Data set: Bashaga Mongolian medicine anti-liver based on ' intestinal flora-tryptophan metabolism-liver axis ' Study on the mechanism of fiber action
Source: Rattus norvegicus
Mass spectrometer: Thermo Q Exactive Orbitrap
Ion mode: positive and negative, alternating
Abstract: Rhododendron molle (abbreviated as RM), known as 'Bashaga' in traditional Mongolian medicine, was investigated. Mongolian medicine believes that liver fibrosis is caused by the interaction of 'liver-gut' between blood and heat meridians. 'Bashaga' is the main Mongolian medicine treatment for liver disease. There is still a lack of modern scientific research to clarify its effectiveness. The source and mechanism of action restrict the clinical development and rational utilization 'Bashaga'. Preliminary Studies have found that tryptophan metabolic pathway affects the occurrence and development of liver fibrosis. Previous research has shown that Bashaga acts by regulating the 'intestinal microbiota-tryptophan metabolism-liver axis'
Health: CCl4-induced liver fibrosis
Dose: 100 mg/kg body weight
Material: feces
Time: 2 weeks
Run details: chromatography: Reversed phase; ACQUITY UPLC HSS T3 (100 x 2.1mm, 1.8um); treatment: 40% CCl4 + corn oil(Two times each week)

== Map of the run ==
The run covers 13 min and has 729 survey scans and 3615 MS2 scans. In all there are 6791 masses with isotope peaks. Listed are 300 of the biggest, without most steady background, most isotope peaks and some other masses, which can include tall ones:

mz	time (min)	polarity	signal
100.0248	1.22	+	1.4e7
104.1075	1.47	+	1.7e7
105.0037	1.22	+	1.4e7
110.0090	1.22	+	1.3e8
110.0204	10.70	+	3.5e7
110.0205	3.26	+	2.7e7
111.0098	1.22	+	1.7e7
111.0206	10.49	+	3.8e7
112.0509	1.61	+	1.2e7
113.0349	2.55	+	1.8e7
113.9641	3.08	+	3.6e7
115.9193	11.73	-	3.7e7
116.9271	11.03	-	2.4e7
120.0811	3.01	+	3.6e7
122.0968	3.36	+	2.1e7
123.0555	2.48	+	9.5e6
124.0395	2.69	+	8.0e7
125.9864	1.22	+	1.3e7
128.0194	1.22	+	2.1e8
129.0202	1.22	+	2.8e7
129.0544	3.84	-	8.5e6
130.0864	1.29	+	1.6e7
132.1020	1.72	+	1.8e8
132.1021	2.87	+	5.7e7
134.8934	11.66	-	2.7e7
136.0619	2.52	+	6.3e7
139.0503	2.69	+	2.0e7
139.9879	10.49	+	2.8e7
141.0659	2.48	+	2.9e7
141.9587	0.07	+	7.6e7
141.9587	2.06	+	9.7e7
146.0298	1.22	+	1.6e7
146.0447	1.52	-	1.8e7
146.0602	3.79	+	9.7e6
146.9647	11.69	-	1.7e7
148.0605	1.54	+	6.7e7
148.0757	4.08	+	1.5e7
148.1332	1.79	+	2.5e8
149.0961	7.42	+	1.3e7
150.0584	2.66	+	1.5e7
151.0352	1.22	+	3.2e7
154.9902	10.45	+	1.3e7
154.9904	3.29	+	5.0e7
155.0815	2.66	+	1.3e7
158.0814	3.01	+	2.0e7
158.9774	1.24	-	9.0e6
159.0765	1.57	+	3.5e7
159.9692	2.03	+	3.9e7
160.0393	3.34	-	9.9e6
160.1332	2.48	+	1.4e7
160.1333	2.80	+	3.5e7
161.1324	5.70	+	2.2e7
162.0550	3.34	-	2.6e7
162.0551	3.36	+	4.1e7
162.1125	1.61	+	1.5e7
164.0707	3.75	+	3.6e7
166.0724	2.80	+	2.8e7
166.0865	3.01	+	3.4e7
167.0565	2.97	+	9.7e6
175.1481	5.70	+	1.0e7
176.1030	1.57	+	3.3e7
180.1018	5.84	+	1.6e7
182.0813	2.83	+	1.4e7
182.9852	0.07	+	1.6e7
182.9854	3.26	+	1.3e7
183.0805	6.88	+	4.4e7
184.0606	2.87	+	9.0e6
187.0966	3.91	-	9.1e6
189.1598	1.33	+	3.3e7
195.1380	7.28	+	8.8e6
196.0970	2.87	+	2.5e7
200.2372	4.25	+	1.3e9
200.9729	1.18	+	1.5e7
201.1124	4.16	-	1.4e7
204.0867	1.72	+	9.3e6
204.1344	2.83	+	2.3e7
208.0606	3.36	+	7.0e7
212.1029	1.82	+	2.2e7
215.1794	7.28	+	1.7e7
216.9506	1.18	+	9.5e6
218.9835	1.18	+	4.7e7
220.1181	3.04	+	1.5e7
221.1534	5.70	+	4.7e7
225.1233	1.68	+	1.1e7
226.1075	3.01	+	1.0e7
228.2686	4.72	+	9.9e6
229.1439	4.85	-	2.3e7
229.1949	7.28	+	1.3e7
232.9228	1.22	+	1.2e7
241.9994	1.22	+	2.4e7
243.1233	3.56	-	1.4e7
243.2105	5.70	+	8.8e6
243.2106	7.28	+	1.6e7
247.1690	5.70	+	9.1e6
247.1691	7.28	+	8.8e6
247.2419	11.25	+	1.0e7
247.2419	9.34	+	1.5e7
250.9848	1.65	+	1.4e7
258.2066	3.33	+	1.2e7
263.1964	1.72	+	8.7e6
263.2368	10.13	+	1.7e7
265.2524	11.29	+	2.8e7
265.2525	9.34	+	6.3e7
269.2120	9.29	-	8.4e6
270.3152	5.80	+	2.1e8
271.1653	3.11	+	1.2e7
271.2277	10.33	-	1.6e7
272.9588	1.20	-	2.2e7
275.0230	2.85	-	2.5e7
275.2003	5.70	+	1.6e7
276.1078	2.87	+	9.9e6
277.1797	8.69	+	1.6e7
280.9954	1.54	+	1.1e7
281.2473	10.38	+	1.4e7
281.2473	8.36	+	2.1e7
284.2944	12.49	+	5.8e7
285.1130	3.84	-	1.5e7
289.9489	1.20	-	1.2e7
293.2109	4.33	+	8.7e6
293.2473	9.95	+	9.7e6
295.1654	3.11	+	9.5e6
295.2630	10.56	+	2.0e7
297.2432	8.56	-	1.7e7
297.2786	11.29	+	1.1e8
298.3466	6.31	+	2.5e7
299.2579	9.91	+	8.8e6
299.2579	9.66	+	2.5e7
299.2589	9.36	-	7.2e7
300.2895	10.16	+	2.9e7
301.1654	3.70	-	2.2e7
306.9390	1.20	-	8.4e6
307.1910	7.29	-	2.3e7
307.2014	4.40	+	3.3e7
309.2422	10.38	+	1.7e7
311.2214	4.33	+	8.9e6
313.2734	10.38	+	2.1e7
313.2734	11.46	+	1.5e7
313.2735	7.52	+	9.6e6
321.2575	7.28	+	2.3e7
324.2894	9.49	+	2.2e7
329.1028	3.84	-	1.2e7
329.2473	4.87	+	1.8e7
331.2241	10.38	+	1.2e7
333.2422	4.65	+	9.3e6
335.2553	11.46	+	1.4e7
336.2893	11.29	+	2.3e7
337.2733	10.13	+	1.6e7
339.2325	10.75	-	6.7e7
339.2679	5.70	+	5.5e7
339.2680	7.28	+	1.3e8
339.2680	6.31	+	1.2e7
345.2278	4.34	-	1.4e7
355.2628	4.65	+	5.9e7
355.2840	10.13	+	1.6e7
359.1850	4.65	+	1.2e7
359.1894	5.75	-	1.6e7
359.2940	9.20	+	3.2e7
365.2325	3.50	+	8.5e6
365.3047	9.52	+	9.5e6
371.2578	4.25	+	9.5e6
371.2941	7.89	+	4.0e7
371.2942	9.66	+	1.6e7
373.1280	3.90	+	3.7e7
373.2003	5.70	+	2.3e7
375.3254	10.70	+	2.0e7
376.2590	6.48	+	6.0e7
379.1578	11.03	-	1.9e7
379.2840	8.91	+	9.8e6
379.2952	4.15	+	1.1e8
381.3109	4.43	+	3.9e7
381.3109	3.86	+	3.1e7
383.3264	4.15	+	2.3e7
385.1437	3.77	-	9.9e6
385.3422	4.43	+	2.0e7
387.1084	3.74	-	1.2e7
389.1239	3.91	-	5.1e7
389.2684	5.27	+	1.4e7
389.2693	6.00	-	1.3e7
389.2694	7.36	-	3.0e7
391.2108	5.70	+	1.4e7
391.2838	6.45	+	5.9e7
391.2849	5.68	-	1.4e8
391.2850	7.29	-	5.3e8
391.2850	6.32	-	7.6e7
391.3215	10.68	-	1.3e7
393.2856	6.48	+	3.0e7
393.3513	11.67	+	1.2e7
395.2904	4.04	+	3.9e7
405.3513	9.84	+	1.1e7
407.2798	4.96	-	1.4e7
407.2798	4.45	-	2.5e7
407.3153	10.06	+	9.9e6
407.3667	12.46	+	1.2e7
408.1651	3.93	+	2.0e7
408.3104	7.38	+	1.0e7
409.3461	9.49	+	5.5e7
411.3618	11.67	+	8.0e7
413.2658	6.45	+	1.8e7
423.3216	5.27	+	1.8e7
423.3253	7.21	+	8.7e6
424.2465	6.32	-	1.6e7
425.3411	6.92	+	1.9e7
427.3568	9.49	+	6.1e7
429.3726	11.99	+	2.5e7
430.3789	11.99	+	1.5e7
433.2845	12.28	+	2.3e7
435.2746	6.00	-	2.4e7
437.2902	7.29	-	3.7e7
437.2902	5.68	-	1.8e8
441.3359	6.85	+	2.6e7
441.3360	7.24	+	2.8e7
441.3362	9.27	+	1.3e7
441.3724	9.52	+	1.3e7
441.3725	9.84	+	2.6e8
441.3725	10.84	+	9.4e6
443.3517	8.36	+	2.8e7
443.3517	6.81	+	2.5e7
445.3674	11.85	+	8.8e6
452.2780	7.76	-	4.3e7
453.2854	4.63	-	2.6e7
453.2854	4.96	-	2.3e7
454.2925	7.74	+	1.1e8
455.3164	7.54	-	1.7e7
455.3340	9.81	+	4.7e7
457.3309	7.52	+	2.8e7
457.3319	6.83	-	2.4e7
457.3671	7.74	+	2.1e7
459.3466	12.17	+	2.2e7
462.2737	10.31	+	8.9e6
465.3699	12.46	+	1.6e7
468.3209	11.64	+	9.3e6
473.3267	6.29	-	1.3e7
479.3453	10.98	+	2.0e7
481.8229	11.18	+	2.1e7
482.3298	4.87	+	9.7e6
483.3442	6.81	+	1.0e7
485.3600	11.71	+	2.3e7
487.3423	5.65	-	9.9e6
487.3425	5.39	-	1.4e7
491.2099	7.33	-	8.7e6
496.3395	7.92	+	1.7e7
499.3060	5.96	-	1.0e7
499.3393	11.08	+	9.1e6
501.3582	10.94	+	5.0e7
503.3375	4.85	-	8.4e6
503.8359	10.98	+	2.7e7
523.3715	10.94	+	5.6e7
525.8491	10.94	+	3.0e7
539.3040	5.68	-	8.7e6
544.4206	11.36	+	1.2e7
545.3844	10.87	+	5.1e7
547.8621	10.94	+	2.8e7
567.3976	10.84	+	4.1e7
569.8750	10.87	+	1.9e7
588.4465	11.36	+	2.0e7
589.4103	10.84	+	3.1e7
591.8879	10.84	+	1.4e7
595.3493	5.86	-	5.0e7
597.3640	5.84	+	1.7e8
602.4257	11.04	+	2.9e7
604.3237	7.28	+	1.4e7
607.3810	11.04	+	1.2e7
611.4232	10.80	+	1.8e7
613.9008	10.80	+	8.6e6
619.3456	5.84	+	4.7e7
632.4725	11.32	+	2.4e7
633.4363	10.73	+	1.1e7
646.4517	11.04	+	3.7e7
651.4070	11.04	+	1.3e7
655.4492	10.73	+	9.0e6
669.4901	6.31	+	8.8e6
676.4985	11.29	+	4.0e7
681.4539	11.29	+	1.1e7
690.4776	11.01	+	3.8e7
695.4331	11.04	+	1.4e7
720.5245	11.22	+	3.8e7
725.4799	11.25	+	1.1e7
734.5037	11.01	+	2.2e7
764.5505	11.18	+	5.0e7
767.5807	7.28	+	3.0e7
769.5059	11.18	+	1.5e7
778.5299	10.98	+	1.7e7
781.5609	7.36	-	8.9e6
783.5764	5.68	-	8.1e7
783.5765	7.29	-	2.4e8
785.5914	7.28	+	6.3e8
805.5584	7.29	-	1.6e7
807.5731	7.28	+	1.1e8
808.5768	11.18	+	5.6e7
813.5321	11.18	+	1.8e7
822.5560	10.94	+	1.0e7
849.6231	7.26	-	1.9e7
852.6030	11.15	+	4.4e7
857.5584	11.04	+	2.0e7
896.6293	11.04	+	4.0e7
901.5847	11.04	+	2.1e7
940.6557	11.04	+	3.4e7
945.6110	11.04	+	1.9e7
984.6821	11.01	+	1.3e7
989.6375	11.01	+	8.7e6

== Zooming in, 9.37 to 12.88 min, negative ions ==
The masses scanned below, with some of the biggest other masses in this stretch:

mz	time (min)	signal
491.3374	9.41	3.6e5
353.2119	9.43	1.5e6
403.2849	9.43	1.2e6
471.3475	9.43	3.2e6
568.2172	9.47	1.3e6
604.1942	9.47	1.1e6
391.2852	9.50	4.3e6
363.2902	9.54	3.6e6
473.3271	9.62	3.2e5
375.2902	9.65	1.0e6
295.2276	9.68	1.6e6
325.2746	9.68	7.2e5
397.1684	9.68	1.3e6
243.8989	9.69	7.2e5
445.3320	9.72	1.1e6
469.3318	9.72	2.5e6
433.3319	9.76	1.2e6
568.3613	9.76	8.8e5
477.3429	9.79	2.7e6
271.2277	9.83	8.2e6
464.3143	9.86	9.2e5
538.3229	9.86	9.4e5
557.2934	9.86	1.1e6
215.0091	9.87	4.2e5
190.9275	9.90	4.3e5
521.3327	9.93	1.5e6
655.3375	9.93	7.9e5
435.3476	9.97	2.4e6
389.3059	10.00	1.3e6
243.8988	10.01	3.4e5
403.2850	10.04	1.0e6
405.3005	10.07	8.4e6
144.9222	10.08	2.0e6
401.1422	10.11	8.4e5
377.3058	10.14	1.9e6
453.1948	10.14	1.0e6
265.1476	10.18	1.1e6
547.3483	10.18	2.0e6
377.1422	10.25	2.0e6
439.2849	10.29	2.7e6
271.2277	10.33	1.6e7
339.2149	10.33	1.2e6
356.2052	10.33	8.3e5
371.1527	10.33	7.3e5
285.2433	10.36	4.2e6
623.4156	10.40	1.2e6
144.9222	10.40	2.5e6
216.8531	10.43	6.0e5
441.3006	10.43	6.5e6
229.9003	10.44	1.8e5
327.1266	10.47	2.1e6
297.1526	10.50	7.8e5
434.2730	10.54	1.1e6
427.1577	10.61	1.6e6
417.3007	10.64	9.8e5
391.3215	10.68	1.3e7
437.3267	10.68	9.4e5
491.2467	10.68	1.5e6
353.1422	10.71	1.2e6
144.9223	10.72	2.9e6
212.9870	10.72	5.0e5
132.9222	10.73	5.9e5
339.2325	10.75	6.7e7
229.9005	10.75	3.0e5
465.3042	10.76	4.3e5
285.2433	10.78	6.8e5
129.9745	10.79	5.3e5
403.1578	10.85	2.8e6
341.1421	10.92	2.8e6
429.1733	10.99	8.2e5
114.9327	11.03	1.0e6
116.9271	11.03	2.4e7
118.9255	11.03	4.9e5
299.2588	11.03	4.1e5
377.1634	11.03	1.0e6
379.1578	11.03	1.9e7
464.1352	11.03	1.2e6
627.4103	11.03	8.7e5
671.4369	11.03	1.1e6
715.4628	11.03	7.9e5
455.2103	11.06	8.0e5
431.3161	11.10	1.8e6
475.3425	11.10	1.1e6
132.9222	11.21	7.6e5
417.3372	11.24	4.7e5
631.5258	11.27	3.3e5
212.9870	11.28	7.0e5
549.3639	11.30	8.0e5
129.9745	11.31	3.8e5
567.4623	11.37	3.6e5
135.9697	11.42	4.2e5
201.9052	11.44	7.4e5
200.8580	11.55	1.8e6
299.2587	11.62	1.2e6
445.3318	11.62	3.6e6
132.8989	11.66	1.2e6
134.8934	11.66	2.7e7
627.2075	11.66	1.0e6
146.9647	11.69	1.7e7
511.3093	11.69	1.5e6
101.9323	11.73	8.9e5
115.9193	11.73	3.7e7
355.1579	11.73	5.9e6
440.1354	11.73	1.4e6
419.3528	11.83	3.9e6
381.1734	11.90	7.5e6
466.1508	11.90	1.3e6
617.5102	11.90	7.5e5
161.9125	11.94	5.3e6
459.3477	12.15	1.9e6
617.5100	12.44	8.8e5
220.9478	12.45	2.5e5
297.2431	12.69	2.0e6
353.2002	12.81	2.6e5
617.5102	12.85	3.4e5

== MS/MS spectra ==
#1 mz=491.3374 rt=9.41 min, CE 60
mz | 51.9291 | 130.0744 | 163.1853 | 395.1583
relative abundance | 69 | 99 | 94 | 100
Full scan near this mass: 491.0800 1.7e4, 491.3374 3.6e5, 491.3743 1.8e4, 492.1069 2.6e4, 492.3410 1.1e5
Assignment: Best ion formula, uncertain: C29H47O6-. Much of the strong signal is not assigned to this ion.

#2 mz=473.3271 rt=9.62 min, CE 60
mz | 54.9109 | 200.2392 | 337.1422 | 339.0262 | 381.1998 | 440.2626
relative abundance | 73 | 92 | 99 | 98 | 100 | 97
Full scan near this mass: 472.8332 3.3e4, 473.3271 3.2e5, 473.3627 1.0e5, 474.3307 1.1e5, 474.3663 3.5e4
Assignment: Best ion formula, uncertain: C29H45O5-. This scan alone may not settle the call. Much of the strong signal is not assigned to this ion.

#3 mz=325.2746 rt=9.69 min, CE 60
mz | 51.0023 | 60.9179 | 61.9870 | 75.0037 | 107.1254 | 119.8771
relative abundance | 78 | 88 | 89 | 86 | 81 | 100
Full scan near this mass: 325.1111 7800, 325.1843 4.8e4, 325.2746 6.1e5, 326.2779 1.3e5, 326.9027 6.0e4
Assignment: Best ion formula, uncertain: C20H37O3-. Much of the strong signal is not assigned to this ion.

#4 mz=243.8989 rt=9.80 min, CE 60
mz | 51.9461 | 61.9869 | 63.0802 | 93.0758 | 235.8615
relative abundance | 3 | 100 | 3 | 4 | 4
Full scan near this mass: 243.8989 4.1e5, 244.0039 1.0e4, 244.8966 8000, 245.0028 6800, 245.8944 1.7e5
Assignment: Reads as inorganic or metal-containing ion.

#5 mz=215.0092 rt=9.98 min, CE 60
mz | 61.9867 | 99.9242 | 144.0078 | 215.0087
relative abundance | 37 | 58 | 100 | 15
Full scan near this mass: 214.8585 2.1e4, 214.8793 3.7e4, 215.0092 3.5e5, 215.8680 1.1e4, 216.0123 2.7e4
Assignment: Reads as inorganic or metal-containing ion.

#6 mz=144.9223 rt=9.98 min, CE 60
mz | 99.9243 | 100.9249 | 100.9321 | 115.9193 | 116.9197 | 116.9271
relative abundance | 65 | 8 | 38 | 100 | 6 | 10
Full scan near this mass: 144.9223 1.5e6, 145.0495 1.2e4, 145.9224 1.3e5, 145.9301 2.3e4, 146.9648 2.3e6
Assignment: Reads as inorganic or metal-containing ion.

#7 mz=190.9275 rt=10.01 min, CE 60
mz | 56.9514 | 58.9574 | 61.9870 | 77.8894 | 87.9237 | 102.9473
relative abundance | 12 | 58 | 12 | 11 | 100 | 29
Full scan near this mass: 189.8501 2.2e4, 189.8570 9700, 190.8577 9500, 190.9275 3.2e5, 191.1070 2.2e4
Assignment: Reads as inorganic or metal-containing ion.

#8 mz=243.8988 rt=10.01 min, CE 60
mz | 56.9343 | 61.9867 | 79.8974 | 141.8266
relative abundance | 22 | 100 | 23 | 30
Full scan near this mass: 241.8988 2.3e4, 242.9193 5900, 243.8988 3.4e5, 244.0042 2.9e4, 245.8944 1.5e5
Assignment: Reads as inorganic or metal-containing ion.

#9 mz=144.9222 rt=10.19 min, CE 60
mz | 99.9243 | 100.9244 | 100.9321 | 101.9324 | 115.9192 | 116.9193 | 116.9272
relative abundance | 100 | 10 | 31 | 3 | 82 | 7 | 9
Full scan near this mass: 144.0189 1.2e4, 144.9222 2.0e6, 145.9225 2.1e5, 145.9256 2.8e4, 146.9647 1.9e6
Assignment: Reads as inorganic or metal-containing ion.

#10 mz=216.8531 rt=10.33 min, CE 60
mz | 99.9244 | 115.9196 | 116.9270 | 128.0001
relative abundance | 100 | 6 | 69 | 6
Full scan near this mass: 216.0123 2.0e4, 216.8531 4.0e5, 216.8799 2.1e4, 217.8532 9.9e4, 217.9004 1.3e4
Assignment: Reads as inorganic or metal-containing ion.

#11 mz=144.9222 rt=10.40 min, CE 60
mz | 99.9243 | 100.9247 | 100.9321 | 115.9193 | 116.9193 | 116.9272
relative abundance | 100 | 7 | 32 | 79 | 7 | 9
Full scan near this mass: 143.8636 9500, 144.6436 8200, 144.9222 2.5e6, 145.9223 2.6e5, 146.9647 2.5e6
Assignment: Reads as inorganic or metal-containing ion.

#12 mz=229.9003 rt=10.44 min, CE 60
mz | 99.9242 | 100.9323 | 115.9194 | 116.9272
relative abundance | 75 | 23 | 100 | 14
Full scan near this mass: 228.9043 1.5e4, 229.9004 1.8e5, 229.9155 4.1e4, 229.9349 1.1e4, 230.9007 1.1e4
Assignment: Reads as inorganic or metal-containing ion.

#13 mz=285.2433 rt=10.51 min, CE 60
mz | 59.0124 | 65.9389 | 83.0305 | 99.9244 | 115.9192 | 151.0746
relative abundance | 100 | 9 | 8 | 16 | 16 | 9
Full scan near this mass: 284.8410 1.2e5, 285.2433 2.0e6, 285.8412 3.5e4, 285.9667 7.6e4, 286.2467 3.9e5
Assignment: Best ion formula, uncertain: C17H33O3-. This scan alone may not settle the call.

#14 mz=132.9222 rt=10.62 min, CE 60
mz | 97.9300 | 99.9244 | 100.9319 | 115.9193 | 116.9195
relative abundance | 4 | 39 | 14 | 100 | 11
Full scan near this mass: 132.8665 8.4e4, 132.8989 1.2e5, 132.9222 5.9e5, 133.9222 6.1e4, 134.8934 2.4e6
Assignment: Reads as inorganic or metal-containing ion.

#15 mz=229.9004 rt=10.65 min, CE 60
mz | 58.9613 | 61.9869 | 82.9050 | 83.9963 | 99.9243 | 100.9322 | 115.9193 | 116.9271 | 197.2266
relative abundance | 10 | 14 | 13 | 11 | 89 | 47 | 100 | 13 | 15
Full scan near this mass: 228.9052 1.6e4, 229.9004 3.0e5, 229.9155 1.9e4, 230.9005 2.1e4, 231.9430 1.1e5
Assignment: Reads as inorganic or metal-containing ion.

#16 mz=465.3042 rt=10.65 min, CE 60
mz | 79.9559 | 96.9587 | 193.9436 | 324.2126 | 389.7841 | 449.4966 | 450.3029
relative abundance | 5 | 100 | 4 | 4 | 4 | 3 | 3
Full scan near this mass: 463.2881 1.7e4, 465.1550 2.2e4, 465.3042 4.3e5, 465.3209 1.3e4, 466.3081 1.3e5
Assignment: Composition C27H45O4S-; not identified further.

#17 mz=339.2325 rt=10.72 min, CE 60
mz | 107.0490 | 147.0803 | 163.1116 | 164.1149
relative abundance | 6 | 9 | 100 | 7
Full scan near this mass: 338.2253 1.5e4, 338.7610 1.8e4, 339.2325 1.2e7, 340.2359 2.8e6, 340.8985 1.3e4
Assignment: Tentatively 2,2`-Methylenebis(6-tert-butyl-p-cresol), Cc1cc(Cc2cc(C)cc(C(C)(C)C)c2O)c(O)c(C(C)(C)C)c1 (C23H32O2, [M-H]-).

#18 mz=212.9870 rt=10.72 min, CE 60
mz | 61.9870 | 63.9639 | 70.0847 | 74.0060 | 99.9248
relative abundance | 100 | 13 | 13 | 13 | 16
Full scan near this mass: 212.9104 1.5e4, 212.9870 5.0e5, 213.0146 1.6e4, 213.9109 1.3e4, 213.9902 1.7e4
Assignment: Reads as inorganic or metal-containing ion.

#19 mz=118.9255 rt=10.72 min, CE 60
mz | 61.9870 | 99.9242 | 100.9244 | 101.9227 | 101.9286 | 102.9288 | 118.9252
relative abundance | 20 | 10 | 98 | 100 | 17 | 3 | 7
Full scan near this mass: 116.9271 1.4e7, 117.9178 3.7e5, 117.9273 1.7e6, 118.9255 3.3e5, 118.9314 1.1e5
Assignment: Reads as inorganic or metal-containing ion.

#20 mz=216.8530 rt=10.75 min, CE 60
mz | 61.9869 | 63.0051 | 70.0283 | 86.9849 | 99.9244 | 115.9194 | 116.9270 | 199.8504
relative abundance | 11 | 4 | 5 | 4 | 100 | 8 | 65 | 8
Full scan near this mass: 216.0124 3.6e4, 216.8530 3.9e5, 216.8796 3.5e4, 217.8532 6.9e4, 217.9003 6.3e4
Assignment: Reads as inorganic or metal-containing ion. This scan alone may not settle the call.

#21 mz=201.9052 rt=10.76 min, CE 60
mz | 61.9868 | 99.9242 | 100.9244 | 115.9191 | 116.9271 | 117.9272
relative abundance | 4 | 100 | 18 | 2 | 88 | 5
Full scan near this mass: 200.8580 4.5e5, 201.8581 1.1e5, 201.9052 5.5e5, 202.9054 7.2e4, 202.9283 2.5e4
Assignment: Reads as inorganic or metal-containing ion.

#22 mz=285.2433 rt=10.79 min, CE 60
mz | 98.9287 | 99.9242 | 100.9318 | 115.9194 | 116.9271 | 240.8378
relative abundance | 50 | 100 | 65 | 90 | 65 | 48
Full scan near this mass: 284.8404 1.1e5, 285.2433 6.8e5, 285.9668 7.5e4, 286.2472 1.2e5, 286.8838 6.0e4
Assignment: Best ion formula, uncertain: C17H33O3-. This scan alone may not settle the call. Much of the strong signal is not assigned to this ion.

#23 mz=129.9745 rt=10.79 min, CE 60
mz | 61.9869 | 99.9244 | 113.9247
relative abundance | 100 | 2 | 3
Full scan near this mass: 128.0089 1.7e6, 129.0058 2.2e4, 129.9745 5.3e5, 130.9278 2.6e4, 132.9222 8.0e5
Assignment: Reads as inorganic or metal-containing ion.

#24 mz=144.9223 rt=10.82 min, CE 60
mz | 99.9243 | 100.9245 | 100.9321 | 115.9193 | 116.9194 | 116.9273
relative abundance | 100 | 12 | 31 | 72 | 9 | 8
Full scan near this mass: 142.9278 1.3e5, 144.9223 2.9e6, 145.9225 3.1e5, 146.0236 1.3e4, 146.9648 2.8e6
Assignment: Reads as inorganic or metal-containing ion.

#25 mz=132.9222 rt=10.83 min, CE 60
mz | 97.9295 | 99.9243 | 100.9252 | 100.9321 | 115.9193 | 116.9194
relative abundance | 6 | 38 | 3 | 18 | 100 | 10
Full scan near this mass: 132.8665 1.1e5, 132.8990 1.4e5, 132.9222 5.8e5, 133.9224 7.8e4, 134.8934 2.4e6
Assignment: Reads as inorganic or metal-containing ion.

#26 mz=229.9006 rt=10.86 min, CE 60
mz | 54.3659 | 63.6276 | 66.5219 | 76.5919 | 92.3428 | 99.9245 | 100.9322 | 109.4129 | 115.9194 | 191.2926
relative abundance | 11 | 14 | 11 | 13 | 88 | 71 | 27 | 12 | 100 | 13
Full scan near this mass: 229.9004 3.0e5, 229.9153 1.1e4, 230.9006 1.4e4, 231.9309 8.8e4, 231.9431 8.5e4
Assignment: Reads as inorganic or metal-containing ion.

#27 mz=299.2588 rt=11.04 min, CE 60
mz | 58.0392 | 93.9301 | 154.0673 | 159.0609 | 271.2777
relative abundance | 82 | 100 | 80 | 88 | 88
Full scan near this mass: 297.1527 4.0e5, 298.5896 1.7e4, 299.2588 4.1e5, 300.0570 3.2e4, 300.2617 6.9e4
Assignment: Best ion formula, uncertain: C18H35O3-. Much of the strong signal is not assigned to this ion.

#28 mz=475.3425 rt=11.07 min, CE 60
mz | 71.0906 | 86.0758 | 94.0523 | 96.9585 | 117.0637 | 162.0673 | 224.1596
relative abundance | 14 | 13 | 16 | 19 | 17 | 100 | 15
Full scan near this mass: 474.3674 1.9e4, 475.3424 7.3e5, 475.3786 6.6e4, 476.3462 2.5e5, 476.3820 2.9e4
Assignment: Best ion formula, uncertain: C29H47O5-.

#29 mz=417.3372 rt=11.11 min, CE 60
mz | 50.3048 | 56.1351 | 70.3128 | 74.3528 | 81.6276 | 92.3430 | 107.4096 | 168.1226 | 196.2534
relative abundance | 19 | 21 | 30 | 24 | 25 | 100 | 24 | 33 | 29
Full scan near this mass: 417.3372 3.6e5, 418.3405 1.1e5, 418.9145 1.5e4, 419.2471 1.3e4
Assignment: Best ion formula, uncertain: C27H45O3-. This scan alone may not settle the call. Much of the strong signal is not assigned to this ion.

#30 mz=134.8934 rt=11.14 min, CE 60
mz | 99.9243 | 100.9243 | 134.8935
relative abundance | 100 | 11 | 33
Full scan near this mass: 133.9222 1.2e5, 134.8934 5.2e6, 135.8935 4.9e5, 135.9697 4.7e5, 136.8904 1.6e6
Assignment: Reads as inorganic or metal-containing ion. This scan alone may not settle the call.

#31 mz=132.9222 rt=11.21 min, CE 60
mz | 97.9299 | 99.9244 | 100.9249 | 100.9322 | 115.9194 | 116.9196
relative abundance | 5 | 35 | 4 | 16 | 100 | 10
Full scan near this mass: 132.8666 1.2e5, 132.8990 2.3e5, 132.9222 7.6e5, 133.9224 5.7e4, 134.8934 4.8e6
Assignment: Reads as inorganic or metal-containing ion.

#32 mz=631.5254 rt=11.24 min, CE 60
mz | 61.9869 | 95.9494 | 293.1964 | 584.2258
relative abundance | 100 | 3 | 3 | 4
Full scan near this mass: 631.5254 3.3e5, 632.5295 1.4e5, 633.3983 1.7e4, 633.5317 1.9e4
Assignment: Reads as inorganic or metal-containing ion.

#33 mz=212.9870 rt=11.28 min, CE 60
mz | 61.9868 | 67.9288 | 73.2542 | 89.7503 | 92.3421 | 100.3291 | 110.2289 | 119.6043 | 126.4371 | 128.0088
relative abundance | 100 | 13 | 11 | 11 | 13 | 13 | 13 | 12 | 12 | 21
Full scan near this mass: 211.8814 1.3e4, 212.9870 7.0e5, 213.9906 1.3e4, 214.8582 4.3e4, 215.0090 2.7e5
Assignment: Reads as inorganic or metal-containing ion. This scan alone may not settle the call.

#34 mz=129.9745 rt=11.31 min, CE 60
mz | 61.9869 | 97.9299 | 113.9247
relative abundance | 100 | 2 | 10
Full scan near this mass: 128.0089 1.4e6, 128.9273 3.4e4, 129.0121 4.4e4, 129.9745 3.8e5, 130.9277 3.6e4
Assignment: Reads as inorganic or metal-containing ion.

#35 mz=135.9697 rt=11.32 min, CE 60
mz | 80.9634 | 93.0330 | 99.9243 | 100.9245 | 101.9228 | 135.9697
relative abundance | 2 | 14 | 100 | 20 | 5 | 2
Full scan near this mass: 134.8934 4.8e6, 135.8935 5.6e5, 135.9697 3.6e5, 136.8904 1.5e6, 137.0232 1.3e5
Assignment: Reads as inorganic or metal-containing ion. The spectrum may be mixed.

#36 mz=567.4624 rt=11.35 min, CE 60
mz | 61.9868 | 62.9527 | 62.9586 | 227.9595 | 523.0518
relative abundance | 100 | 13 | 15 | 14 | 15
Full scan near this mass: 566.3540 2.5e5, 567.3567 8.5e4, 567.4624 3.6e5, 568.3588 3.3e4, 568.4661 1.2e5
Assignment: Best ion formula, uncertain: C34H63O6-. This scan alone may not settle the call. Much of the strong signal is not assigned to this ion.

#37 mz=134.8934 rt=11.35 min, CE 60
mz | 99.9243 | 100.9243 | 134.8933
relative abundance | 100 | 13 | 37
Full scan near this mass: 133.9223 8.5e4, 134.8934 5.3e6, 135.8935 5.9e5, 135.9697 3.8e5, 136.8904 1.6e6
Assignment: Reads as inorganic or metal-containing ion. This scan alone may not settle the call.

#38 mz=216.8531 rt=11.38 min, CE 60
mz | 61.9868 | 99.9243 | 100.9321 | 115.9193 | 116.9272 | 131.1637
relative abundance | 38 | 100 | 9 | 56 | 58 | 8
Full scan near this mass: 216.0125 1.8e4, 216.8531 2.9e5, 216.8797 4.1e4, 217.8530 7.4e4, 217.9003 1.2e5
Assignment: Reads as inorganic or metal-containing ion.

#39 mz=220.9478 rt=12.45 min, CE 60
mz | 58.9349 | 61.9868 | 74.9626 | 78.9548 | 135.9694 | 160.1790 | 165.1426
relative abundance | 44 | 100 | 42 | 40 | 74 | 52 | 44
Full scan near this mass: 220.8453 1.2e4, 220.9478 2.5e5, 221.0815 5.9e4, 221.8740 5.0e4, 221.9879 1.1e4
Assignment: Reads as inorganic or metal-containing ion.

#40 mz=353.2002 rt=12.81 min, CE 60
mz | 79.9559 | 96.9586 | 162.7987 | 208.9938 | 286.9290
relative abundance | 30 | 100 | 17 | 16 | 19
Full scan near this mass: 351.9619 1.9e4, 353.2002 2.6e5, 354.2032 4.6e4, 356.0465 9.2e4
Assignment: Best ion formula, uncertain: C16H33O6S-.

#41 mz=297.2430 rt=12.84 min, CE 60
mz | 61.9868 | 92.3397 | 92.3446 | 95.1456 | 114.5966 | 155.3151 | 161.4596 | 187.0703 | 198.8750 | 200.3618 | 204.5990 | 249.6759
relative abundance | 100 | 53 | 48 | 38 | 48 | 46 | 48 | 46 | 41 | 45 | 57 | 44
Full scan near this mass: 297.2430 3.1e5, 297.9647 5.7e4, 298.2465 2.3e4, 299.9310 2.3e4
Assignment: Best ion formula, uncertain: C18H33O3-. This scan alone may not settle the call. Much of the strong signal is not assigned to this ion.

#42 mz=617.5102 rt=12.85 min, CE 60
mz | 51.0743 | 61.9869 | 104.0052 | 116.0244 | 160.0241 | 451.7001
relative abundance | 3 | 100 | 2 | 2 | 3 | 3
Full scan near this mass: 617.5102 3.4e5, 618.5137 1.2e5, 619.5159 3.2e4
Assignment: Reads as inorganic or metal-containing ion.

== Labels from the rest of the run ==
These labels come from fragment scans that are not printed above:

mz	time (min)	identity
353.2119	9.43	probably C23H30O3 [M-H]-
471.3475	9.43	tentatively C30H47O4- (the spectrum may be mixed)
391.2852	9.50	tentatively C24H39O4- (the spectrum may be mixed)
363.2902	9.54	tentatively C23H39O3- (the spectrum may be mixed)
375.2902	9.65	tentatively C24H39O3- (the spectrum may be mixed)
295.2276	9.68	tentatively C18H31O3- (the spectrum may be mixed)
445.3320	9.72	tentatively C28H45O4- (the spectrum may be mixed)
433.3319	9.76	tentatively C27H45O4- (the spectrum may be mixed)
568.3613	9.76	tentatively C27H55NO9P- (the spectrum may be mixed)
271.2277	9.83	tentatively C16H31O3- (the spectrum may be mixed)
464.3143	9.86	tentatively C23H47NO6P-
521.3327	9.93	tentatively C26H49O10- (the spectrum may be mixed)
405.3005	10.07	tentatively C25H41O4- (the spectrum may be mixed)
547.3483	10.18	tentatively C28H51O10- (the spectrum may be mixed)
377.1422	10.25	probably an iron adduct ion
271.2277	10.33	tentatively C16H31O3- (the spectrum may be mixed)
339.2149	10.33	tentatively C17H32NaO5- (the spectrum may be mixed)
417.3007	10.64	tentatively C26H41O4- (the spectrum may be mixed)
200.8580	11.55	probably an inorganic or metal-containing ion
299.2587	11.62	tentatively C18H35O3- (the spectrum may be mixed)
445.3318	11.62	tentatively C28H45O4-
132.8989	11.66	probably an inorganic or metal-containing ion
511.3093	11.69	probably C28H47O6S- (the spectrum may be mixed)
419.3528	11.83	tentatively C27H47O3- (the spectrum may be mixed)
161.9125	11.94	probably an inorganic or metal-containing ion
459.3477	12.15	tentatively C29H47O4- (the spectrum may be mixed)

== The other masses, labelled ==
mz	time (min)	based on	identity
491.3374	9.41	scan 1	tentatively C29H47O6- (the spectrum may be mixed)
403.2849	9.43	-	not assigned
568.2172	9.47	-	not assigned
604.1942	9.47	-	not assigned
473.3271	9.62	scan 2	tentatively C29H45O5- (the spectrum may be mixed)
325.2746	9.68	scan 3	tentatively C20H37O3- (the spectrum may be mixed)
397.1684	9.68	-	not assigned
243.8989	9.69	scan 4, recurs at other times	probably an inorganic or metal-containing ion (perhaps background, or a peak's tail)
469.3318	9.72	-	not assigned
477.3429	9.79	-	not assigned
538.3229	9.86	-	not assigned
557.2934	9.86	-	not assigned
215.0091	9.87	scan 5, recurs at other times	probably an inorganic or metal-containing ion (perhaps background, or a peak's tail)
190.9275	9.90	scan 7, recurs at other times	probably an inorganic or metal-containing ion (perhaps background, or a peak's tail)
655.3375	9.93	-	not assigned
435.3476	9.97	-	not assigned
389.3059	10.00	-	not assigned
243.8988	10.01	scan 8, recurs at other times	probably an inorganic or metal-containing ion (perhaps background, or a peak's tail)
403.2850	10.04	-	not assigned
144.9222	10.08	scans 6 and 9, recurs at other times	probably an inorganic or metal-containing ion (perhaps background, or a peak's tail)
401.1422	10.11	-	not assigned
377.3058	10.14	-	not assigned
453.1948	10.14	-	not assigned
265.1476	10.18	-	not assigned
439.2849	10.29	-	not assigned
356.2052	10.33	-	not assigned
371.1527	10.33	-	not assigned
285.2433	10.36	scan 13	tentatively C17H33O3-
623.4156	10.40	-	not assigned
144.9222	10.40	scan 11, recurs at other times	probably an inorganic or metal-containing ion (perhaps background, or a peak's tail)
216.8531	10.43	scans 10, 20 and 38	probably an inorganic or metal-containing ion
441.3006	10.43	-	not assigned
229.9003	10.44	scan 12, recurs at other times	probably an inorganic or metal-containing ion (perhaps background, or a peak's tail)
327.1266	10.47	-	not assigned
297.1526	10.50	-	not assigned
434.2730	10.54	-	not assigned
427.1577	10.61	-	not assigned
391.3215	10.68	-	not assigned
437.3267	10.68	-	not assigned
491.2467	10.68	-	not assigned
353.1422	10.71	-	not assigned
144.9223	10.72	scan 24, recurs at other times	probably an inorganic or metal-containing ion (perhaps background, or a peak's tail)
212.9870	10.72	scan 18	probably an inorganic or metal-containing ion
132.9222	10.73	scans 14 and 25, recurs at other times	probably an inorganic or metal-containing ion (perhaps background, or a peak's tail)
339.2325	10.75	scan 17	tentatively 2,2`-Methylenebis(6-tert-butyl-p-cresol), C23H32O2 [M-H]-, usually a lab contaminant
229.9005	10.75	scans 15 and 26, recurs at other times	probably an inorganic or metal-containing ion (perhaps background, or a peak's tail)
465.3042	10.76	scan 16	probably C27H45O4S-
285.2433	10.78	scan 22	tentatively C17H33O3- (the spectrum may be mixed)
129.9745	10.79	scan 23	probably an inorganic or metal-containing ion
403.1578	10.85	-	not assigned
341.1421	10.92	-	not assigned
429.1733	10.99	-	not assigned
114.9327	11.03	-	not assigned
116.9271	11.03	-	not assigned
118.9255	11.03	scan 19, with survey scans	probably an isotope peak of 116.9271
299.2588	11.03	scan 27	tentatively C18H35O3- (the spectrum may be mixed)
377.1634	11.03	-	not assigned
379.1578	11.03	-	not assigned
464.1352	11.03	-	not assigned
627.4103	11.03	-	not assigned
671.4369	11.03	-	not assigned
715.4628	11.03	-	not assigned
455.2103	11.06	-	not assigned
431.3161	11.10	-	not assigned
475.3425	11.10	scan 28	tentatively C29H47O5-
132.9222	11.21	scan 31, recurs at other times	probably an inorganic or metal-containing ion (perhaps background, or a peak's tail)
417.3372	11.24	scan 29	tentatively C27H45O3- (the spectrum may be mixed)
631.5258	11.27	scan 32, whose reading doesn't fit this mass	not assigned
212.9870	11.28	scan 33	probably an inorganic or metal-containing ion
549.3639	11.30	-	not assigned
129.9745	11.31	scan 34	probably an inorganic or metal-containing ion
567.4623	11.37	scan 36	tentatively C34H63O6- (the spectrum may be mixed)
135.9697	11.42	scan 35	probably an inorganic or metal-containing ion
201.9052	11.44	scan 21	probably an inorganic or metal-containing ion
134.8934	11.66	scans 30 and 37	probably an inorganic or metal-containing ion
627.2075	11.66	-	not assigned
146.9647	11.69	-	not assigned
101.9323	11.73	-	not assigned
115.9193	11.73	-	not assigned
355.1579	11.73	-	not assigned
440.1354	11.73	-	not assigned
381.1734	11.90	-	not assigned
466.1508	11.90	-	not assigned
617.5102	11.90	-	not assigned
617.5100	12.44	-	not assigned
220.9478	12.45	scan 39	probably an inorganic or metal-containing ion
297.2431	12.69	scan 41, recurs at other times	tentatively C18H33O3- (the spectrum may be mixed) (perhaps background, or a peak's tail)
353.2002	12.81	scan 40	tentatively C16H33O6S-
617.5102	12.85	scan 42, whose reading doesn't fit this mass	not assigned